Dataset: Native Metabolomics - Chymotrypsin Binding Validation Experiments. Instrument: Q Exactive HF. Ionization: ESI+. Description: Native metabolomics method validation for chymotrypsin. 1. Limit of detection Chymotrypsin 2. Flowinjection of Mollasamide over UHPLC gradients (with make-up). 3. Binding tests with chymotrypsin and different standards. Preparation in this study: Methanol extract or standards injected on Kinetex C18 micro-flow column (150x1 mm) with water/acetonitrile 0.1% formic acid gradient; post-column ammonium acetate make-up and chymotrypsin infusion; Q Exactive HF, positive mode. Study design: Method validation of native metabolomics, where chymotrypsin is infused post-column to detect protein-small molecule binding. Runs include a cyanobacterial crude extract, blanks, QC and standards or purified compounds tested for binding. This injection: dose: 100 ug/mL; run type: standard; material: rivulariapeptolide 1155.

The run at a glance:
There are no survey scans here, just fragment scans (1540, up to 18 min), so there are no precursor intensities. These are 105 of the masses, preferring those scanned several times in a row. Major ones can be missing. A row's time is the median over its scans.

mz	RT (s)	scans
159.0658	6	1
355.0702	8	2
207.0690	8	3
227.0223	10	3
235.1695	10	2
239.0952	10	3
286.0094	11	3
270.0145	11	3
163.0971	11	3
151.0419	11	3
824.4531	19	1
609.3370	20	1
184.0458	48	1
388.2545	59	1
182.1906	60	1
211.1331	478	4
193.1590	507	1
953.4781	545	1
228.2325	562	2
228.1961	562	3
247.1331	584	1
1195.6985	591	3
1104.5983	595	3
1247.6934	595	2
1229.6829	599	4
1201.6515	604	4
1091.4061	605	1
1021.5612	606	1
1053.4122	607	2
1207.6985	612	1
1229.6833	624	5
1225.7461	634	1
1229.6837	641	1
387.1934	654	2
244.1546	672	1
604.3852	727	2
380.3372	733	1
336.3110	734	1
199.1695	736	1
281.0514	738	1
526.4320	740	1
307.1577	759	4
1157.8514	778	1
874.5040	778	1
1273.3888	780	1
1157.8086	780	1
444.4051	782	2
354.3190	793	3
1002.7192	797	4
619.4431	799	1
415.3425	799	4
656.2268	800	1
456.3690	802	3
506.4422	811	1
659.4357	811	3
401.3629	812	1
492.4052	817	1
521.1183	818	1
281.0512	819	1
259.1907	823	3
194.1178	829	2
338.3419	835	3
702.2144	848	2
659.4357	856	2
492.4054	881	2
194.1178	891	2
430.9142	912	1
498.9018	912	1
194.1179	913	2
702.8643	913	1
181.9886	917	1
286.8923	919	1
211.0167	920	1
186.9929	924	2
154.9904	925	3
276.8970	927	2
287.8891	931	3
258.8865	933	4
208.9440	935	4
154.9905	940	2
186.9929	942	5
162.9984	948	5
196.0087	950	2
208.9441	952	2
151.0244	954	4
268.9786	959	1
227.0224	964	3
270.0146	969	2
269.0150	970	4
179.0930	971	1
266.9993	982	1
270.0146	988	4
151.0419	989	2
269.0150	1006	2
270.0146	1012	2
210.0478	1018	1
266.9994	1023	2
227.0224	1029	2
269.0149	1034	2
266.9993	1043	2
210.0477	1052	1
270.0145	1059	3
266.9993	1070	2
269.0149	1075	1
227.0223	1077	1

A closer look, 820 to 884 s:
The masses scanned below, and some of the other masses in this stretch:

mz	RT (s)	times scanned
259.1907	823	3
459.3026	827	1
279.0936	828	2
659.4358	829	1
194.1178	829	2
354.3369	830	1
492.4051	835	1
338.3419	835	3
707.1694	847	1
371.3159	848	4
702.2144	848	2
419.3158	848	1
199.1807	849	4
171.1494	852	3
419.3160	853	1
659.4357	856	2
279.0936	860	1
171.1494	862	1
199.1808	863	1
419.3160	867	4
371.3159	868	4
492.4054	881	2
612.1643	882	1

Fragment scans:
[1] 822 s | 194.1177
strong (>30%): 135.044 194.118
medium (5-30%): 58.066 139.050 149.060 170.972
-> [M]+ of C11H16NO2; a weak lead is (4-carboxyphenyl)methyl-trimethylazanium, C[N+](C)(C)Cc1ccc(C(=O)O)cc1 or something close to it. (p = 0.52).
Peaks: 194.118: C11H16NO2+ (precursor); 149.060: C9H9O2+; 135.044: C8H7O2+; 58.066: C3H8N+
Possible structures for C11H16NO2 [M]+ (probability): (4-carboxyphenyl)methyl-trimethylazanium, C[N+](C)(C)Cc1ccc(C(=O)O)cc1 (0.34); (3-carboxyphenyl)methyl-trimethylazanium, C[N+](C)(C)Cc1cccc(C(=O)O)c1 (0.06); something else (0.60)

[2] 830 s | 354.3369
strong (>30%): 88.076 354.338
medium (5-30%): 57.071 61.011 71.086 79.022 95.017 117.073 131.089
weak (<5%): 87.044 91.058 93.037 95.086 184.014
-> Composition C22H44NO2+; not identified further. A better scan would help confirm this. (p = 0.97).
Peaks: 354.338: C22H44NO2+ (precursor); 95.086: C7H11+; 88.076: C4H10NO+; 87.044: C4H7O2+; 71.086: C5H11+; 57.071: C4H9+

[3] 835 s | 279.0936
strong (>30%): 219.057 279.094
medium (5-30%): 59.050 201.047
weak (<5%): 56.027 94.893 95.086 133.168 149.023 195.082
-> Tentative composition C18H16OP+.

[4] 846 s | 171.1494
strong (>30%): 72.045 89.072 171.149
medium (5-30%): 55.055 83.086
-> C9H19N2O+; most likely C9H18N2O as [M+H]+. No structure assigned. (p = 0.91).
Peaks: 171.149: C9H19N2O+ (precursor); 89.072: C3H9N2O+; 83.086: C6H11+; 72.045: C3H6NO+; 55.055: C4H7+
Possible structures for C9H18N2O [M+H]+ (probability): 3-Cyclohexyl-1,1-dimethylurea, CN(C)C(=O)NC1CCCCC1 (0.24); something else (0.76)

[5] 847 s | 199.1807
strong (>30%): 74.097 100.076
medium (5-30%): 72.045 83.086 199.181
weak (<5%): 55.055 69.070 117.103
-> C11H23N2O+; most likely C11H22N2O as [M+H]+. No structure assigned. (p = 0.96). Likely class: Organic carbonic acids and derivatives.
Peaks: 199.181: C11H23N2O+ (precursor); 100.076: C5H10NO+; 83.086: C6H11+; 74.097: C4H12N+; 72.045: C3H6NO+
Possible structures for C11H22N2O [M+H]+ (probability): 3-cyclohexyl-1,1-diethylurea, CCN(CC)C(=O)NC1CCCCC1 (0.20); something else (0.80)

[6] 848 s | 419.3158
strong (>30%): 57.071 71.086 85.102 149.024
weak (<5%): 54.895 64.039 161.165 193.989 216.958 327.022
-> Formula only (level 4): C26H42O4, [M+H]+.
Peaks: 149.024: C8H5O3+; 85.102: C6H13+; 71.086: C5H11+; 57.071: C4H9+

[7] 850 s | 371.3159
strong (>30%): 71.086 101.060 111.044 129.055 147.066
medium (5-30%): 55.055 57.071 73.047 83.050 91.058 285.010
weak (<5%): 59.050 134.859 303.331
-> [M+H]+, C22H42O4, CCCCC(CC)COC(=O)CCCCC(=O)OCC(CC)CCCC, Di(2-ethylhexyl) adipate [level 2] Stereochemistry is not determined. Belongs to Lipids and lipid-like molecules > Fatty Acyls.
Peaks: 147.066: C6H11O4+; 129.055: C6H9O3+; 111.044: C6H7O2+; 101.060: C5H9O2+; 83.050: C5H7O+; 71.086: C5H11+; 57.071: C4H9+ (piece *CCCC); 55.055: C4H7+

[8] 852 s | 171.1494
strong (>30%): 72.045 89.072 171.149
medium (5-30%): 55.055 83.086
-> C9H19N2O+; most likely C9H18N2O as [M+H]+. No structure assigned. (p = 0.91).
Peaks: 171.149: C9H19N2O+ (precursor); 89.072: C3H9N2O+; 83.086: C6H11+; 72.045: C3H6NO+; 55.055: C4H7+
Possible structures for C9H18N2O [M+H]+ (probability): 3-Cyclohexyl-1,1-dimethylurea, CN(C)C(=O)NC1CCCCC1 (0.24); something else (0.76)

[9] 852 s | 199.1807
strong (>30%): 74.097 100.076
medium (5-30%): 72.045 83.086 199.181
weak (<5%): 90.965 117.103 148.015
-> C11H23N2O+; most likely C11H22N2O as [M+H]+. No structure assigned. (p = 0.96). Likely class: Organic carbonic acids and derivatives.
Peaks: 199.181: C11H23N2O+ (precursor); 100.076: C5H10NO+; 83.086: C6H11+; 74.097: C4H12N+; 72.045: C3H6NO+
Possible structures for C11H22N2O [M+H]+ (probability): 3-cyclohexyl-1,1-diethylurea, CCN(CC)C(=O)NC1CCCCC1 (0.20); something else (0.80)

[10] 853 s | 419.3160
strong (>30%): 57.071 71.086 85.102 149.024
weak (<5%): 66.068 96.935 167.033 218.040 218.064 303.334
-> C26H43O4+ fits the precursor's mass; [M+H]+ of C26H42O4. Structure not assigned.
Peaks: 149.024: C8H5O3+; 85.102: C6H13+; 71.086: C5H11+; 57.071: C4H9+

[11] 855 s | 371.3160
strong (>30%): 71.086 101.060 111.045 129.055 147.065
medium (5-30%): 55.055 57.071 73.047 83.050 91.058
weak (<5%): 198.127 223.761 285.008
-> [M+H]+, C22H42O4, CCCCC(CC)COC(=O)CCCCC(=O)OCC(CC)CCCC, Di(2-ethylhexyl) adipate [level 2] Stereochemistry is not determined. Belongs to Lipids and lipid-like molecules > Fatty Acyls.
Peaks: 147.065: C6H11O4+; 129.055: C6H9O3+; 111.045: C6H7O2+; 101.060: C5H9O2+; 83.050: C5H7O+; 71.086: C5H11+; 57.071: C4H9+ (piece *CCCC); 55.055: C4H7+

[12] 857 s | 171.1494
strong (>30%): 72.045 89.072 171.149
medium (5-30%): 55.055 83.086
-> C9H19N2O+; most likely C9H18N2O as [M+H]+. No structure assigned. (p = 0.91).
Peaks: 171.149: C9H19N2O+ (precursor); 89.072: C3H9N2O+; 83.086: C6H11+; 72.045: C3H6NO+; 55.055: C4H7+
Possible structures for C9H18N2O [M+H]+ (probability): 3-Cyclohexyl-1,1-dimethylurea, CN(C)C(=O)NC1CCCCC1 (0.24); something else (0.76)

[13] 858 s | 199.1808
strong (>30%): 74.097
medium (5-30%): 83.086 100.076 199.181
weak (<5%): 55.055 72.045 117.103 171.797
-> C11H23N2O+; most likely C11H22N2O as [M+H]+. No structure assigned. (p = 0.96). Likely class: Organic carbonic acids and derivatives.
Peaks: 199.181: C11H23N2O+ (precursor); 100.076: C5H10NO+; 83.086: C6H11+; 74.097: C4H12N+; 72.045: C3H6NO+
Possible structures for C11H22N2O [M+H]+ (probability): 3-cyclohexyl-1,1-diethylurea, CCN(CC)C(=O)NC1CCCCC1 (0.20); something else (0.80)

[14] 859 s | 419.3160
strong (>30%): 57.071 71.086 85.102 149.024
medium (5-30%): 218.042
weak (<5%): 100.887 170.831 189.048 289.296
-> Formula C26H42O4 ([M+H]+), rings plus double bonds: 6. No structure assigned.
Peaks: 149.024: C8H5O3+; 85.102: C6H13+; 71.086: C5H11+; 57.071: C4H9+

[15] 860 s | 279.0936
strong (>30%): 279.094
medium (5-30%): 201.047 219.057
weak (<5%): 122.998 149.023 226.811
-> Triphenylphosphine oxide, O=P(c1ccccc1)(c1ccccc1)c1ccccc1; C18H15OP, [M+H]+. No standard was run.

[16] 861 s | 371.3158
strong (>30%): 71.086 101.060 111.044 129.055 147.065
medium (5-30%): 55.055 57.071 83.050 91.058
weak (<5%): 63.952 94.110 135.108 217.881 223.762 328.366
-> [M+H]+ of Di(2-ethylhexyl) adipate (C22H42O4); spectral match. CCCCC(CC)COC(=O)CCCCC(=O)OCC(CC)CCCC Isomers are not excluded. Class: Fatty Acyls.
Peaks: 147.065: C6H11O4+; 129.055: C6H9O3+; 111.044: C6H7O2+; 101.060: C5H9O2+; 83.050: C5H7O+; 71.086: C5H11+; 57.071: C4H9+ (piece *CCCC); 55.055: C4H7+

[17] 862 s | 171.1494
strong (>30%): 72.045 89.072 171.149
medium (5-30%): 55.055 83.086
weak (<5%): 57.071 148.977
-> C9H19N2O+; most likely C9H18N2O as [M+H]+. No structure assigned. (p = 0.91).
Peaks: 171.149: C9H19N2O+ (precursor); 89.072: C3H9N2O+; 83.086: C6H11+; 72.045: C3H6NO+; 55.055: C4H7+
Possible structures for C9H18N2O [M+H]+ (probability): 3-Cyclohexyl-1,1-dimethylurea, CN(C)C(=O)NC1CCCCC1 (0.24); something else (0.76)

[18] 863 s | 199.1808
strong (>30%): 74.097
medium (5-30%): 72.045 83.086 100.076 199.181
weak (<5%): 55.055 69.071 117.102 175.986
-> C11H23N2O+; most likely C11H22N2O as [M+H]+. No structure assigned. (p = 0.96). Likely class: Organic carbonic acids and derivatives.
Peaks: 199.181: C11H23N2O+ (precursor); 100.076: C5H10NO+; 83.086: C6H11+; 74.097: C4H12N+; 72.045: C3H6NO+
Possible structures for C11H22N2O [M+H]+ (probability): 3-cyclohexyl-1,1-diethylurea, CCN(CC)C(=O)NC1CCCCC1 (0.20); something else (0.80)

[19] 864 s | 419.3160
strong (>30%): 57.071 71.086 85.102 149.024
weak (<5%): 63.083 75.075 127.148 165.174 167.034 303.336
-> Best formula C26H42O4 as [M+H]+; not identified further.
Peaks: 149.024: C8H5O3+; 85.102: C6H13+; 71.086: C5H11+; 57.071: C4H9+

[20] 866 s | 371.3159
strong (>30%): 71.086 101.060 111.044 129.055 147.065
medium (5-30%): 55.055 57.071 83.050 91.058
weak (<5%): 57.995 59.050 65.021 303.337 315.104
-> [M+H]+ of Di(2-ethylhexyl) adipate (C22H42O4); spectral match. CCCCC(CC)COC(=O)CCCCC(=O)OCC(CC)CCCC. (Lipids and lipid-like molecules / Fatty Acyls).
Peaks: 147.065: C6H11O4+; 129.055: C6H9O3+; 111.044: C6H7O2+; 101.060: C5H9O2+; 83.050: C5H7O+; 71.086: C5H11+; 57.071: C4H9+ (piece *CCCC); 55.055: C4H7+

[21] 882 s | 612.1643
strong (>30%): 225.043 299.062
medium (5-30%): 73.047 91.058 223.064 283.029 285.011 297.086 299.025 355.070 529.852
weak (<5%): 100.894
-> Reads as siloxane background ion. (p = 0.95)

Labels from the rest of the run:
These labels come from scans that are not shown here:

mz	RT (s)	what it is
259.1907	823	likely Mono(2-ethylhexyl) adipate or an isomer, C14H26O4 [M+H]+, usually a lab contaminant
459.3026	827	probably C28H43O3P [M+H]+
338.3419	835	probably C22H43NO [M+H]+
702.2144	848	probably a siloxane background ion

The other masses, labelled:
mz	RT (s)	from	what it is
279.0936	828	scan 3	tentatively C18H16OP+
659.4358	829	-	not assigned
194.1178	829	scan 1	tentatively (4-carboxyphenyl)methyl-trimethylazanium or an isomer, C11H16NO2 [M]+, usually a lab contaminant
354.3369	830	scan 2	probably C22H44NO2+
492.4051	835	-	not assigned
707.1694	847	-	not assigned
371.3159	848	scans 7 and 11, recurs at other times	putatively Di(2-ethylhexyl) adipate, C22H42O4 [M+H]+, usually a lab contaminant (perhaps background, or a peak's tail)
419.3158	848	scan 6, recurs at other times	probably C26H42O4 [M+H]+ (perhaps background, or a peak's tail)
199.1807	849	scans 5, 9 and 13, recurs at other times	probably C11H22N2O [M+H]+ (perhaps background, or a peak's tail)
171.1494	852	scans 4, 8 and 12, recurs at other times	probably C9H18N2O [M+H]+ (perhaps background, or a peak's tail)
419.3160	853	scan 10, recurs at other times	probably C26H42O4 [M+H]+ (perhaps background, or a peak's tail)
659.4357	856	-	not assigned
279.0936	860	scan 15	likely Triphenylphosphine oxide, C18H15OP [M+H]+, usually a lab contaminant
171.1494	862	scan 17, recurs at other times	probably C9H18N2O [M+H]+ (perhaps background, or a peak's tail)
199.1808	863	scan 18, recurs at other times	probably C11H22N2O [M+H]+ (perhaps background, or a peak's tail)
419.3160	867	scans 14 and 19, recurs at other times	probably C26H42O4 [M+H]+ (perhaps background, or a peak's tail)
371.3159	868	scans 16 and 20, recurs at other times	putatively Di(2-ethylhexyl) adipate, C22H42O4 [M+H]+, usually a lab contaminant (perhaps background, or a peak's tail)
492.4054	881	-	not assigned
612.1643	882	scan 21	probably a siloxane background ion